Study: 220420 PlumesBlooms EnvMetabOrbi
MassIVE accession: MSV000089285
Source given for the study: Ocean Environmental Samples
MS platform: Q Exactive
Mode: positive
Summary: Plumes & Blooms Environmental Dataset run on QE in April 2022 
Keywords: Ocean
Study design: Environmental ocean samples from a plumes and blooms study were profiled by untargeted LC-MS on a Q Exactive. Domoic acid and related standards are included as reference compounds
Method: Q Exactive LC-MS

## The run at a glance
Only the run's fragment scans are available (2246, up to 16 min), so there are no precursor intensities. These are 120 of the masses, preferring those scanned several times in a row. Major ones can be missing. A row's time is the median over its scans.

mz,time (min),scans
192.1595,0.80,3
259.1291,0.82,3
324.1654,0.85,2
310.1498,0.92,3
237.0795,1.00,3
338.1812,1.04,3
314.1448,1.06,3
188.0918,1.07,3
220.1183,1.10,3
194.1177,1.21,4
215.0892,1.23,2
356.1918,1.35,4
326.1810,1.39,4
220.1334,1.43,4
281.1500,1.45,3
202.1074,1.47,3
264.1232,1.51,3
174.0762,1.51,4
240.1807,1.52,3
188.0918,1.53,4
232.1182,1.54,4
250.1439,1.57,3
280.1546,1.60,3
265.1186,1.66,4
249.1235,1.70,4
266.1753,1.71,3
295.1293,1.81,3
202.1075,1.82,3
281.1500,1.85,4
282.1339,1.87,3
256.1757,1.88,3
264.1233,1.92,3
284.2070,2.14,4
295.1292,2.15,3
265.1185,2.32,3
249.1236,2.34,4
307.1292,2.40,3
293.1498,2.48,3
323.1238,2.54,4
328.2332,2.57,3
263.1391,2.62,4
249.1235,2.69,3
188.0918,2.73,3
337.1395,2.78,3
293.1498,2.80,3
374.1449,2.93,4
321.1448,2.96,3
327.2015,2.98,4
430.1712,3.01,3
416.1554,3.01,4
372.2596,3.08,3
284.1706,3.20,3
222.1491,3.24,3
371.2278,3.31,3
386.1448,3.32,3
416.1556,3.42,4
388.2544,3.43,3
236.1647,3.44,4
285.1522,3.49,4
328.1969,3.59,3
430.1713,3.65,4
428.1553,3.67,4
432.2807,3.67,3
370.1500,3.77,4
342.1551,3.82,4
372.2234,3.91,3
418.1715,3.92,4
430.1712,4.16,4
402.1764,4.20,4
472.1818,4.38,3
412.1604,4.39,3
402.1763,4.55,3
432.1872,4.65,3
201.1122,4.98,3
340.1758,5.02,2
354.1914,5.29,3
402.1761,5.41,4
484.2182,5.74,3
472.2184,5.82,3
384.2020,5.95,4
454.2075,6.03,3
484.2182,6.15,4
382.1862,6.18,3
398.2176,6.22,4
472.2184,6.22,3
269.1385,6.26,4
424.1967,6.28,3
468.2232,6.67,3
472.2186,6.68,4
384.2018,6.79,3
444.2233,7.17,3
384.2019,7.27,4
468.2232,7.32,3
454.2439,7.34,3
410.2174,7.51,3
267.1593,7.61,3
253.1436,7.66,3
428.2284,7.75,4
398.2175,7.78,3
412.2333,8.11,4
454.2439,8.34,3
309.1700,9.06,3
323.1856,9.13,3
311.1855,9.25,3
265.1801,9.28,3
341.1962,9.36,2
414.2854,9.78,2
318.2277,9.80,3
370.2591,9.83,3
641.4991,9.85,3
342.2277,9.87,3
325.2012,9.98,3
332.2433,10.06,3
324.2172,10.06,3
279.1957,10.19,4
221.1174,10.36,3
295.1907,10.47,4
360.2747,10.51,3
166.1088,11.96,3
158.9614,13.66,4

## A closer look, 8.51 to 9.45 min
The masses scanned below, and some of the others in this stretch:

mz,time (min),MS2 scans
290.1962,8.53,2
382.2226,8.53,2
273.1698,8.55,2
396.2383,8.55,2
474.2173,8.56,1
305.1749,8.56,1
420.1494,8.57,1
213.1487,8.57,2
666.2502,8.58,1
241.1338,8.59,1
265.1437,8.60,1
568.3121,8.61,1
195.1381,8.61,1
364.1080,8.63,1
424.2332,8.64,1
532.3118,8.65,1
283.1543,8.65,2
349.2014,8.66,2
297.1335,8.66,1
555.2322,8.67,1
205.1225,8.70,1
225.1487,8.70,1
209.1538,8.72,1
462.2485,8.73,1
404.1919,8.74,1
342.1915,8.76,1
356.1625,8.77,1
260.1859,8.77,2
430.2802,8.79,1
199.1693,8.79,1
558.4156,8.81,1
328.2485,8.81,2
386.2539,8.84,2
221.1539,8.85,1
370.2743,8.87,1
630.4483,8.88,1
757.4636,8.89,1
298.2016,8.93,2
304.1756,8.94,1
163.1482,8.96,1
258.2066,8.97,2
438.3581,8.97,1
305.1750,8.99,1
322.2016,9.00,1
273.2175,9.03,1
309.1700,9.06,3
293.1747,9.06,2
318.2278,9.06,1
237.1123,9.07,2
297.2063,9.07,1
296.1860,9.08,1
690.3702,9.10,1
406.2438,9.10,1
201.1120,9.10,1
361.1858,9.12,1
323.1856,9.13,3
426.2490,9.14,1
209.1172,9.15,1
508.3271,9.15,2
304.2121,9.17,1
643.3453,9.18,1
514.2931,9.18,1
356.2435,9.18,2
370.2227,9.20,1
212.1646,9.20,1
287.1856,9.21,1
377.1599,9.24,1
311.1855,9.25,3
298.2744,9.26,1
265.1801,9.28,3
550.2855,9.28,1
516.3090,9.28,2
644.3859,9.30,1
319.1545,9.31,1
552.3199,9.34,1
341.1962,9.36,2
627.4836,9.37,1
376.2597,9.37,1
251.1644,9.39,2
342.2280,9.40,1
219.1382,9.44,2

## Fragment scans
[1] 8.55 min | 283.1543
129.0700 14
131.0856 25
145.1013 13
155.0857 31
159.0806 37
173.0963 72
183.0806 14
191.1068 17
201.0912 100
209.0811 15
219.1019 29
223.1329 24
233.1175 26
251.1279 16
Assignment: C15H23O5+; most likely C15H22O5 as [M+H]+. No structure assigned.
Peak formulas, by exact mass: 129.0700 C10H9+ | 131.0856 C10H11+ | 145.1013 C11H13+ | 155.0857 C12H11+ | 173.0963 C12H13O+ | 183.0806 C13H11O+ | 191.1068 C12H15O2+ (loss of C3H8O3) | 201.0912 C13H13O2+ | 209.0811 C11H13O4+ (loss of C4H10O) | 219.1019 C13H15O3+ | 223.1329 C13H19O3+ (loss of C2H4O2) | 233.1175 C14H17O3+ | 251.1279 C14H19O4+ (loss of CH4O)

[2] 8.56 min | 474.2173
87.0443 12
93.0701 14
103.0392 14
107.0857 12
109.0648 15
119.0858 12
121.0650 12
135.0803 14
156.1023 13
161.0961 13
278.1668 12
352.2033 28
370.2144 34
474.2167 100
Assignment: Ranked ion formulas (unconfirmed): C22H38NO6P2+, score 0.85. Top candidate: [M+H]+ of C22H37NO6P2. Under C22H38NO6P2+: peaks explained: 352.2033 C19H31NO3P+, 161.0961 C11H13O+, 156.1023 C8H14NO2+, 135.0803 C9H11O+, 121.0650 C8H9O+, 119.0858 C9H11+, 109.0648 C7H9O+, 107.0857 C8H11+, 103.0392 C4H7O3+, 93.0701 C7H9+, 87.0443 C4H7O2+.

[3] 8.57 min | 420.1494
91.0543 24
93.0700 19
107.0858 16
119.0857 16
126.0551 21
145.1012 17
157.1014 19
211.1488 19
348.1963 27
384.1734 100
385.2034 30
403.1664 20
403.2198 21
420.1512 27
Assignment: Ranked ion formulas (unconfirmed): C23H28Cl2NO2+, score 0.12. Precursor loses HCl to 384.1734. Low-mass fragments fit 157.1014 C12H13+, 145.1012 C11H13+, 126.0551 C6H8NO2+, 119.0857 C9H11+, 107.0858 C8H11+, 93.0700 C7H9+, 91.0543 C7H7+.

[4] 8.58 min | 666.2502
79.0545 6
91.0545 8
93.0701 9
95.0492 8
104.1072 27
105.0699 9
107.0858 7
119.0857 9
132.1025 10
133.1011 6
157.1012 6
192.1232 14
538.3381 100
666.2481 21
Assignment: Low-mass fragments fit 157.1012 C12H13+, 133.1011 C10H13+, 132.1025 C6H14NO2+, 119.0857 C9H11+, 107.0858 C8H11+, 105.0699 C8H9+, 104.1072 C5H14NO+, 95.0492 C6H7O+, 93.0701 C7H9+, 91.0545 C7H7+, 79.0545 C6H7+.

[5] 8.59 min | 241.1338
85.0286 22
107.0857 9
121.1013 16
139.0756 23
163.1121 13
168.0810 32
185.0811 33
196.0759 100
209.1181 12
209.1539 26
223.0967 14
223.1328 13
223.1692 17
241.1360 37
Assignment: Ion formula probably C15H17N2O+.
Peak formulas, by exact mass: 107.0857 C8H11+ | 121.1013 C9H13+ | 163.1121 C11H15O+ (loss of C4H2N2) | 168.0810 C12H10N+ (loss of C3H7NO) | 196.0759 C13H10NO+ (loss of C2H7N) | 241.1360 C15H17N2O+ precursor

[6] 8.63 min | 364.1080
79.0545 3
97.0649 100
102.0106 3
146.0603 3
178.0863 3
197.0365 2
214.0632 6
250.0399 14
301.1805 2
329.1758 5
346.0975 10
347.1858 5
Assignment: C16H24Cl2NO4+; most likely C16H23Cl2NO4 as [M+H]+. No structure assigned.
Peak formulas, by exact mass: 97.0649 C6H9O+ | 214.0632 C10H13ClNO2+ | 250.0399 C10H14Cl2NO2+ | 346.0975 C16H22Cl2NO3+ (loss of H2O)

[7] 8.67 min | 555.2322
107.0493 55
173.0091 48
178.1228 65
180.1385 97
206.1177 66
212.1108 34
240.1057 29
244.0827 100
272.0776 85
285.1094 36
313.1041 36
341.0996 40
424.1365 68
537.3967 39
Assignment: [M+H]+ of C25H38N4O6S2; a weak lead is CC=C1NC(=O)C2CCSSCCC=CC(CC(=O)NC(C(C)C)C(=O)N2)OC(=O)C(C(C)C)NC1=O or something close to it. Class: Peptidomimetics.
Peak formulas, by exact mass: 107.0493 C7H7O+ | 178.1228 C11H16NO+ | 180.1385 C11H18NO+ | 206.1177 C12H16NO2+ | 212.1108 C11H18NOS+ | 240.1057 C12H18NO2S+ | 272.0776 C12H18NO2S2+ | 341.0996 C15H21N2O3S2+ | 424.1365 C19H26N3O4S2+

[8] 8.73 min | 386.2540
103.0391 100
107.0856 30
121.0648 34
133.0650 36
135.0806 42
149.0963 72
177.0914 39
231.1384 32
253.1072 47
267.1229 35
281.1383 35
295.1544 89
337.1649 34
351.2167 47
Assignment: Ion formula probably C20H36NO6+.
Peak formulas, by exact mass: 103.0391 C4H7O3+ | 107.0856 C8H11+ | 121.0648 C8H9O+ | 133.0650 C9H9O+ | 135.0806 C9H11O+ | 149.0963 C10H13O+ | 177.0914 C11H13O2+ | 351.2167 C20H31O5+ (loss of H2O + NH3)

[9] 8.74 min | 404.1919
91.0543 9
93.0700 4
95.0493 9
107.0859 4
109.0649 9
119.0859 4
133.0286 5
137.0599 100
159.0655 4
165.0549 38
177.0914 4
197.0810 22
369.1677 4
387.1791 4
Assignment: Ion formula probably C18H30NO9+.
Peak formulas, by exact mass: 91.0543 C7H7+ | 93.0700 C7H9+ | 95.0493 C6H7O+ | 109.0649 C7H9O+ | 119.0859 C9H11+ | 133.0286 C8H5O2+ | 137.0599 C8H9O2+ | 165.0549 C9H9O3+ | 197.0810 C10H13O4+

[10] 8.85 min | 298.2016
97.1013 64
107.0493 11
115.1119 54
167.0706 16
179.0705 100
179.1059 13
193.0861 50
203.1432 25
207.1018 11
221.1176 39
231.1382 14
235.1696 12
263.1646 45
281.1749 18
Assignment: C16H28NO4+; most likely C16H24O4 as [M+NH4]+. No structure assigned.
Peak formulas, by exact mass: 97.1013 C7H13+ | 107.0493 C7H7O+ | 115.1119 C7H15O+ | 167.0706 C9H11O3+ | 203.1432 C14H19O+ | 221.1176 C13H17O3+ | 231.1382 C15H19O2+ | 235.1696 C15H23O2+ (loss of CH5NO2) | 263.1646 C16H23O3+ (loss of H2O + NH3) | 281.1749 C16H25O4+ (loss of NH3)

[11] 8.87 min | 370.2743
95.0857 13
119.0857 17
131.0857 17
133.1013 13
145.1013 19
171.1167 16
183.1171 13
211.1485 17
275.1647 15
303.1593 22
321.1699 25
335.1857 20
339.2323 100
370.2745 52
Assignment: Ion formula probably C24H36NO2+.
Peak formulas, by exact mass: 95.0857 C7H11+ | 119.0857 C9H11+ | 131.0857 C10H11+ | 133.1013 C10H13+ | 145.1013 C11H13+ | 171.1167 C13H15+ | 183.1171 C14H15+ | 211.1485 C16H19+ | 339.2323 C23H31O2+ (loss of CH5N) | 370.2745 C24H36NO2+ precursor

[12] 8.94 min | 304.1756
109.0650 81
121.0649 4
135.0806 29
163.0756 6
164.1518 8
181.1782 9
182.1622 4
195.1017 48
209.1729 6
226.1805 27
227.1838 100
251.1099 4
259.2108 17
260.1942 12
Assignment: The ion is C14H26NO6+.
Peak formulas, by exact mass: 109.0650 C7H9O+ | 135.0806 C9H11O+ | 163.0756 C10H11O2+ | 195.1017 C11H15O3+ | 226.1805 C13H24NO2+ (loss of CH2O4)

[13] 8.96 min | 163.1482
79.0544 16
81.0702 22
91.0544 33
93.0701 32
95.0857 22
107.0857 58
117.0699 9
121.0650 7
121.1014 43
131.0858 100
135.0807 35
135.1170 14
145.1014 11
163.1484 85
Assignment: The ion is C12H19+. May be an in-source fragment.
Peak formulas, by exact mass: 79.0544 C6H7+ (loss of C6H12) | 81.0702 C6H9+ (loss of C6H10) | 91.0544 C7H7+ (loss of C5H12) | 93.0701 C7H9+ (loss of C5H10) | 95.0857 C7H11+ (loss of C5H8) | 107.0857 C8H11+ (loss of C4H8) | 121.1014 C9H13+ (loss of C3H6) | 135.1170 C10H15+ (loss of C2H4) | 163.1484 C12H19+ precursor

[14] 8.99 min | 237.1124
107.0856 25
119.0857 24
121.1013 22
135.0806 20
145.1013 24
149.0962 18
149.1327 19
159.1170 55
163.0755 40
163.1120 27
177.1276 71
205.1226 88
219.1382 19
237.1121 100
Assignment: The ion is C13H17O4+.
Peak formulas, by exact mass: 107.0856 C8H11+ | 119.0857 C9H11+ | 121.1013 C9H13+ | 135.0806 C9H11O+ | 145.1013 C11H13+ (loss of C2H4O4) | 149.0962 C10H13O+ (loss of C3H4O3) | 149.1327 C11H17+ (loss of C2O4) | 159.1170 C12H15+ (loss of CH2O4) | 163.0755 C10H11O2+ (loss of C3H6O2) | 163.1120 C11H15O+ (loss of C2H2O3) | 237.1121 C13H17O4+ precursor

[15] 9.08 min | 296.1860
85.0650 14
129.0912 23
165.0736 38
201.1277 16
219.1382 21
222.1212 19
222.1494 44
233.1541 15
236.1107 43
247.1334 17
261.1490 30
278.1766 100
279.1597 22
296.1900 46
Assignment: The ion is C16H26NO4+.

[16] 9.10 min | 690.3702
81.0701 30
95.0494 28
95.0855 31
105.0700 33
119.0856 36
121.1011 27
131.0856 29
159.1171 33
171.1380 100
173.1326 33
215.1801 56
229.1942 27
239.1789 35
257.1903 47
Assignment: Ion formula probably C33H56NO14+.
Peak formulas, by exact mass: 81.0701 C6H9+ | 95.0494 C6H7O+ | 95.0855 C7H11+ | 105.0700 C8H9+ | 119.0856 C9H11+ | 121.1011 C9H13+ | 131.0856 C10H11+ | 159.1171 C12H15+ | 171.1380 C10H19O2+ | 173.1326 C13H17+ | 215.1801 C16H23+ | 239.1789 C18H23+ | 257.1903 C18H25O+

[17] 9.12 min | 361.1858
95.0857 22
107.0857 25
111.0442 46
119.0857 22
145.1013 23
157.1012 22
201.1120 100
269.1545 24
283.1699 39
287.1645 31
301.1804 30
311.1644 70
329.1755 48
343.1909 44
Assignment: Ion formula probably C17H29O8+. This ion alone may not settle the call.
Peak formulas, by exact mass: 95.0857 C7H11+ | 107.0857 C8H11+ | 111.0442 C6H7O2+ | 119.0857 C9H11+ | 145.1013 C11H13+ | 157.1012 C12H13+ | 201.1120 C10H17O4+

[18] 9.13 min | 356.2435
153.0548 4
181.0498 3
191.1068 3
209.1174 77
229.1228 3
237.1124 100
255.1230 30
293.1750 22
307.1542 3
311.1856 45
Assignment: C19H34NO5+; most likely C19H30O5 as [M+NH4]+. No structure assigned.
Peak formulas, by exact mass: 153.0548 C8H9O3+ | 209.1174 C12H17O3+ | 255.1230 C13H19O5+ | 293.1750 C17H25O4+ | 311.1856 C17H27O5+ (loss of C2H7N)

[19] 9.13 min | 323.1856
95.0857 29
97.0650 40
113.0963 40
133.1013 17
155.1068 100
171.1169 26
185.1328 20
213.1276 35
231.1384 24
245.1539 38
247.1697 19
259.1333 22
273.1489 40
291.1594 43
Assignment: The ion is C18H27O5+.
Peak formulas, by exact mass: 95.0857 C7H11+ | 97.0650 C6H9O+ | 113.0963 C7H13O+ | 133.1013 C10H13+ | 155.1068 C9H15O2+ | 171.1169 C13H15+ | 185.1328 C14H17+ | 213.1276 C15H17O+ | 231.1384 C15H19O2+ (loss of C3H8O3) | 245.1539 C16H21O2+ (loss of C2H6O3) | 247.1697 C16H23O2+ (loss of C2H4O3) | 259.1333 C16H19O3+ | 273.1489 C17H21O3+ | 291.1594 C17H23O4+ (loss of CH4O)

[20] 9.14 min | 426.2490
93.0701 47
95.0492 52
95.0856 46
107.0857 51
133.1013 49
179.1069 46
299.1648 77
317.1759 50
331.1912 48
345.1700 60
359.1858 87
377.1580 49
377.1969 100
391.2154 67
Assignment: C22H36NO7+; most likely C22H32O7 as [M+NH4]+. No structure assigned.
Peak formulas, by exact mass: 93.0701 C7H9+ | 95.0492 C6H7O+ | 95.0856 C7H11+ | 107.0857 C8H11+ | 133.1013 C10H13+ | 179.1069 C11H15O2+ | 299.1648 C19H23O3+ | 317.1759 C19H25O4+ | 331.1912 C20H27O4+ | 345.1700 C20H25O5+ | 359.1858 C21H27O5+ | 377.1969 C21H29O6+

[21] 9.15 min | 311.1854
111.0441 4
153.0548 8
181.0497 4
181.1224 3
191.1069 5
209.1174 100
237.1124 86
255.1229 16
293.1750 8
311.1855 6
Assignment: Ion formula probably C17H27O5+.
Peak formulas, by exact mass: 153.0548 C8H9O3+ | 181.0497 C9H9O4+ | 191.1069 C12H15O2+ | 209.1174 C12H17O3+ | 237.1124 C13H17O4+ (loss of C4H10O) | 255.1229 C13H19O5+ (loss of C4H8) | 293.1750 C17H25O4+ (loss of H2O) | 311.1855 C17H27O5+ precursor

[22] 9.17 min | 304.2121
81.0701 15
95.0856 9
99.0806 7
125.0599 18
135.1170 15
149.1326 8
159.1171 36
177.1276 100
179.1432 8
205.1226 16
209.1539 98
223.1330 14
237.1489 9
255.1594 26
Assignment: The ion is C15H30NO5+.
Peak formulas, by exact mass: 81.0701 C6H9+ | 95.0856 C7H11+ | 99.0806 C6H11O+ | 125.0599 C7H9O2+ | 135.1170 C10H15+ | 149.1326 C11H17+ | 159.1171 C12H15+ | 177.1276 C12H17O+ | 179.1432 C12H19O+ | 205.1226 C13H17O2+ | 209.1539 C13H21O2+ | 223.1330 C13H19O3+ | 237.1489 C14H21O3+ | 255.1594 C14H23O4+

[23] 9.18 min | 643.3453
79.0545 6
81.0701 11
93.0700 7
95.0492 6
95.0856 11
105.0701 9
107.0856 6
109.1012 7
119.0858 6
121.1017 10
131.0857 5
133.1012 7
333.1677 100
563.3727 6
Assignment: Ranked ion formulas (unconfirmed): C34H52NaO10+, score 0.29. Low-mass fragments fit 133.1012 C10H13+, 131.0857 C10H11+, 121.1017 C9H13+, 119.0858 C9H11+, 109.1012 C8H13+, 107.0856 C8H11+, 105.0701 C8H9+, 95.0856 C7H11+, 95.0492 C6H7O+, 93.0700 C7H9+, 81.0701 C6H9+, 79.0545 C6H7+.

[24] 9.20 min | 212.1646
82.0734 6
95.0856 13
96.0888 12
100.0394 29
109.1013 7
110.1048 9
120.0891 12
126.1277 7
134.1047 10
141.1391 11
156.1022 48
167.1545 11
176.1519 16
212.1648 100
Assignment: C12H22NO2+; most likely C12H21NO2 as [M+H]+. No structure assigned.
Peak formulas, by exact mass: 95.0856 C7H11+ | 100.0394 C4H6NO2+ | 109.1013 C8H13+ | 126.1277 C8H16N+ (loss of C4H6O2) | 156.1022 C8H14NO2+ (loss of C4H8) | 212.1648 C12H22NO2+ precursor

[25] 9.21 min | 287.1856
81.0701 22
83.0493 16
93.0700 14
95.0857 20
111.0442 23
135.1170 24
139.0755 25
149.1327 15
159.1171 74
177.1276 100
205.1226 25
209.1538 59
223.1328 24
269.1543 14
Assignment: C15H27O5+; most likely C15H26O5 as [M+H]+. No structure assigned.
Peak formulas, by exact mass: 81.0701 C6H9+ | 83.0493 C5H7O+ | 93.0700 C7H9+ | 95.0857 C7H11+ | 111.0442 C6H7O2+ | 135.1170 C10H15+ | 139.0755 C8H11O2+ | 149.1327 C11H17+ | 159.1171 C12H15+ | 177.1276 C12H17O+ | 205.1226 C13H17O2+ | 209.1538 C13H21O2+ (loss of C2H6O3) | 223.1328 C13H19O3+

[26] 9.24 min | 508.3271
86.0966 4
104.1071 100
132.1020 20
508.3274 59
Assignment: Likely CCC=CCC=CCC=CCC=CCC=CCC(=O)OCC(O)COC(OCC[N+](C)(C)C)C(=O)[O-] or a close isomer (C28H45NO7, [M+H]+).
Peak formulas, by exact mass: 104.1071 C5H14NO+ | 132.1020 C6H14NO2+ | 508.3274 C28H46NO7+ precursor

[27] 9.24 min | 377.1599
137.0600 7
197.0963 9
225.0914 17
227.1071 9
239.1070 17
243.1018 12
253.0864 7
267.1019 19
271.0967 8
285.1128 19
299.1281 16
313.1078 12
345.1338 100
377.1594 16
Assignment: The ion is C20H25O7+.
Peak formulas, by exact mass: 137.0600 C8H9O2+ | 197.0963 C14H13O+ | 225.0914 C15H13O2+ | 227.1071 C15H15O2+ | 239.1070 C16H15O2+ | 243.1018 C15H15O3+ | 267.1019 C17H15O3+ | 271.0967 C16H15O4+ | 285.1128 C17H17O4+ (loss of C3H8O3) | 299.1281 C18H19O4+ (loss of C2H6O3) | 313.1078 C18H17O5+ | 345.1338 C19H21O6+ (loss of CH4O) | 377.1594 C20H25O7+ precursor

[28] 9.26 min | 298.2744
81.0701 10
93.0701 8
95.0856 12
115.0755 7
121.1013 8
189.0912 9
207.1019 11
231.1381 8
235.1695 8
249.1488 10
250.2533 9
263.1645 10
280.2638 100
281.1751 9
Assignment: A weak lead: SPB 18:2;O2, C18H35NO2, [M+H]+.
Peak formulas, by exact mass: 81.0701 C6H9+ | 93.0701 C7H9+ | 95.0856 C7H11+ | 115.0755 C6H11O2+ | 121.1013 C9H13+ | 250.2533 C17H32N+ (loss of CH4O2) | 280.2638 C18H34NO+ (loss of H2O)

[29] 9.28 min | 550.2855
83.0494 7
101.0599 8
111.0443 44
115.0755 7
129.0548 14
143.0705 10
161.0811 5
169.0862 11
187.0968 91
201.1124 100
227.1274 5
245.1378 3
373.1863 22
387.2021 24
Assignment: C25H44NO12+; most likely C25H40O12 as [M+NH4]+. No structure assigned. Class: Carboxylic acids and derivatives.
Peak formulas, by exact mass: 83.0494 C5H7O+ | 101.0599 C5H9O2+ | 111.0443 C6H7O2+ | 115.0755 C6H11O2+ | 129.0548 C6H9O3+ | 143.0705 C7H11O3+ | 161.0811 C7H13O4+ | 169.0862 C9H13O3+ | 187.0968 C9H15O4+ | 201.1124 C10H17O4+ | 227.1274 C12H19O4+ | 373.1863 C18H29O8+ | 387.2021 C19H31O8+

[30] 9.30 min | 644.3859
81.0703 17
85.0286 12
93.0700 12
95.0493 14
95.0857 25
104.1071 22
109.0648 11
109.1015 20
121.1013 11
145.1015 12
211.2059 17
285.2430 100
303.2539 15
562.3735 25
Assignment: The ion is C29H58NO14+. Class: Glycerolipids.
Peak formulas, by exact mass: 81.0703 C6H9+ | 85.0286 C4H5O2+ | 93.0700 C7H9+ | 95.0493 C6H7O+ | 95.0857 C7H11+ | 109.0648 C7H9O+ | 109.1015 C8H13+ | 121.1013 C9H13+ | 145.1015 C11H13+ | 211.2059 C14H27O+ | 285.2430 C17H33O3+ | 303.2539 C17H35O4+

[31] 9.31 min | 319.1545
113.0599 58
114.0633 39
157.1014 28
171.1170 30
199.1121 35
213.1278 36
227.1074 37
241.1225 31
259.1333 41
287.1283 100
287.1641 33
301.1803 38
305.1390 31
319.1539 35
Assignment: The ion is C18H23O5+.
Peak formulas, by exact mass: 113.0599 C6H9O2+ | 157.1014 C12H13+ | 171.1170 C13H15+ | 199.1121 C14H15O+ | 213.1278 C15H17O+ | 227.1074 C15H15O2+ (loss of C3H8O3) | 241.1225 C16H17O2+ (loss of C2H6O3) | 259.1333 C16H19O3+ (loss of C2H4O2) | 287.1283 C17H19O4+ (loss of CH4O) | 305.1390 C17H21O5+ (loss of CH2) | 319.1539 C18H23O5+ precursor

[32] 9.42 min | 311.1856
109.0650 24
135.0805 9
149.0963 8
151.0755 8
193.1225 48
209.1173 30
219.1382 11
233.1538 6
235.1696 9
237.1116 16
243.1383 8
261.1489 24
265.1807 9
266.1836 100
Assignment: C17H27O5+; most likely C17H26O5 as [M+H]+. No structure assigned.
Peak formulas, by exact mass: 109.0650 C7H9O+ | 135.0805 C9H11O+ | 149.0963 C10H13O+ | 151.0755 C9H11O2+ | 193.1225 C12H17O2+ | 209.1173 C12H17O3+ | 219.1382 C14H19O2+ (loss of C3H8O3) | 233.1538 C15H21O2+ (loss of C2H6O3) | 235.1696 C15H23O2+ (loss of C2H4O3) | 237.1116 C13H17O4+ (loss of C4H10O) | 243.1383 C16H19O2+ | 261.1489 C16H21O3+ | 265.1807 C16H25O3+ (loss of CH2O2)

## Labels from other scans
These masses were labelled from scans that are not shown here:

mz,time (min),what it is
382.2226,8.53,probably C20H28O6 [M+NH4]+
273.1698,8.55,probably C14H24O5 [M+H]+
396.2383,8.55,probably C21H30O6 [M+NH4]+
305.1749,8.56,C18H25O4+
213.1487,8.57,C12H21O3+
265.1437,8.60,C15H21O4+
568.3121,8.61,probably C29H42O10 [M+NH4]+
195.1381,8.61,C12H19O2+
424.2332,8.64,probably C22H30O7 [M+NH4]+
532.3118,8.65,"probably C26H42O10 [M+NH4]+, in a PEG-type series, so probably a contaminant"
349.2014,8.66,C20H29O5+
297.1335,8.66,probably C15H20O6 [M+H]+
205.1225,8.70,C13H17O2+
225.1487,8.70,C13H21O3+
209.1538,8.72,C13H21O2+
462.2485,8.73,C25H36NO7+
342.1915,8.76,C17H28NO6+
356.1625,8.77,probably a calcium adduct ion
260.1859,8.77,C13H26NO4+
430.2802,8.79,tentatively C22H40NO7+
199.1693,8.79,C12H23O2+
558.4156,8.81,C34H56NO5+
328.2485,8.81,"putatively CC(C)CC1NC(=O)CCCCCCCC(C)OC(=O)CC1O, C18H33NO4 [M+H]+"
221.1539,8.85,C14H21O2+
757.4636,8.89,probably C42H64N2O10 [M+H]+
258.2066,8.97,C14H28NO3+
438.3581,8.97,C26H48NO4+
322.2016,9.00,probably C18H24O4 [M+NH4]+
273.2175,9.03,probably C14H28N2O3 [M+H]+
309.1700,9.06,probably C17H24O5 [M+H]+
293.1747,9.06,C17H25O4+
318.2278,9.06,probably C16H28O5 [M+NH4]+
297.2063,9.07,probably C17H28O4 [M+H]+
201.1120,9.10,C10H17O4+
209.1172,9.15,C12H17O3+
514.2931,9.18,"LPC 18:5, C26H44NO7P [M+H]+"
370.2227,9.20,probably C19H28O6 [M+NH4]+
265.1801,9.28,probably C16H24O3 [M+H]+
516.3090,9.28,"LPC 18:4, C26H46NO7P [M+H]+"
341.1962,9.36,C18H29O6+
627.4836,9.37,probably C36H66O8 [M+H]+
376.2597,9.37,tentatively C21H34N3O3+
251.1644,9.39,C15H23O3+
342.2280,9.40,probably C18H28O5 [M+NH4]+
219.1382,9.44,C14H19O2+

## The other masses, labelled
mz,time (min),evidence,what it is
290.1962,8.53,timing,probably [M+NH4]+ of the molecule that gives 273.1698 (C14H24O5)
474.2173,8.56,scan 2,no label
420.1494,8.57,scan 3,no label
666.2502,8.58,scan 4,no label
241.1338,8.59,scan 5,tentatively C15H17N2O+
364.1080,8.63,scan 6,probably C16H23Cl2NO4 [M+H]+
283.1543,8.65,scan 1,probably C15H22O5 [M+H]+
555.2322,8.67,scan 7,"tentatively CC=C1NC(=O)C2CCSSCCC=CC(CC(=O)NC(C(C)C)C(=O)N2)OC(=O)C(C(C)C)NC1=O or an isomer, C25H38N4O6S2 [M+H]+"
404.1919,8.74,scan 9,tentatively C18H30NO9+
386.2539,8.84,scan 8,tentatively C20H36NO6+
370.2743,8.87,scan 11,tentatively C24H36NO2+
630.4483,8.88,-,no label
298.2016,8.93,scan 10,probably C16H24O4 [M+NH4]+
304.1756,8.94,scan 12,C14H26NO6+
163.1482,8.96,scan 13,C12H19+
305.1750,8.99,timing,probably [M+H]+ of the molecule that gives 322.2016 (C18H24O4)
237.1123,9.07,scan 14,C13H17O4+
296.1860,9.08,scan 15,probably C16H26NO4+
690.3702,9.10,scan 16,tentatively C33H56NO14+
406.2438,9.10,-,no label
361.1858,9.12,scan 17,tentatively C17H29O8+
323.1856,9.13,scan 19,C18H27O5+
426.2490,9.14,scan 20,probably C22H32O7 [M+NH4]+
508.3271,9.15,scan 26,"likely CCC=CCC=CCC=CCC=CCC=CCC(=O)OCC(O)COC(OCC[N+](C)(C)C)C(=O)[O-] or an isomer, C28H45NO7 [M+H]+"
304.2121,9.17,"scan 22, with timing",probably [M+NH4]+ of the molecule that gives 287.1856 (C15H26O5)
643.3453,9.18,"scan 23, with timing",probably [2M+Na]+ of the molecule that gives 311.1855 (C17H26O5)
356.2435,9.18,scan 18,"probably C19H30O5 [M+NH4]+, in a PEG-type series, so probably a contaminant"
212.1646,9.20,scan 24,probably C12H21NO2 [M+H]+
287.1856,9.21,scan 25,probably C15H26O5 [M+H]+
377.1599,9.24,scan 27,C20H25O7+
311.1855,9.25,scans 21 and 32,probably C17H26O5 [M+H]+
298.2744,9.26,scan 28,"tentatively SPB 18:2;O2, C18H35NO2 [M+H]+"
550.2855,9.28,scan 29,probably C25H40O12 [M+NH4]+
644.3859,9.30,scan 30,C29H58NO14+
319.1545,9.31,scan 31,C18H23O5+
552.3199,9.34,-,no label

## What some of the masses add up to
- At 8.55 min, 2 masses probably come from one molecule, C14H24O5: 273.1698 [M+H]+ and 290.1962 [M+NH4]+.
- At 9.00 min, 2 masses probably come from one molecule, C18H24O4: 322.2016 [M+NH4]+ and 305.1750 [M+H]+.
- At 9.21 min, 2 masses probably come from one molecule, C15H26O5: 287.1856 [M+H]+ and 304.2121 [M+NH4]+.
- At 9.25 min, 2 masses probably come from one molecule, C17H26O5: 311.1855 [M+H]+ and 643.3453 [2M+Na]+.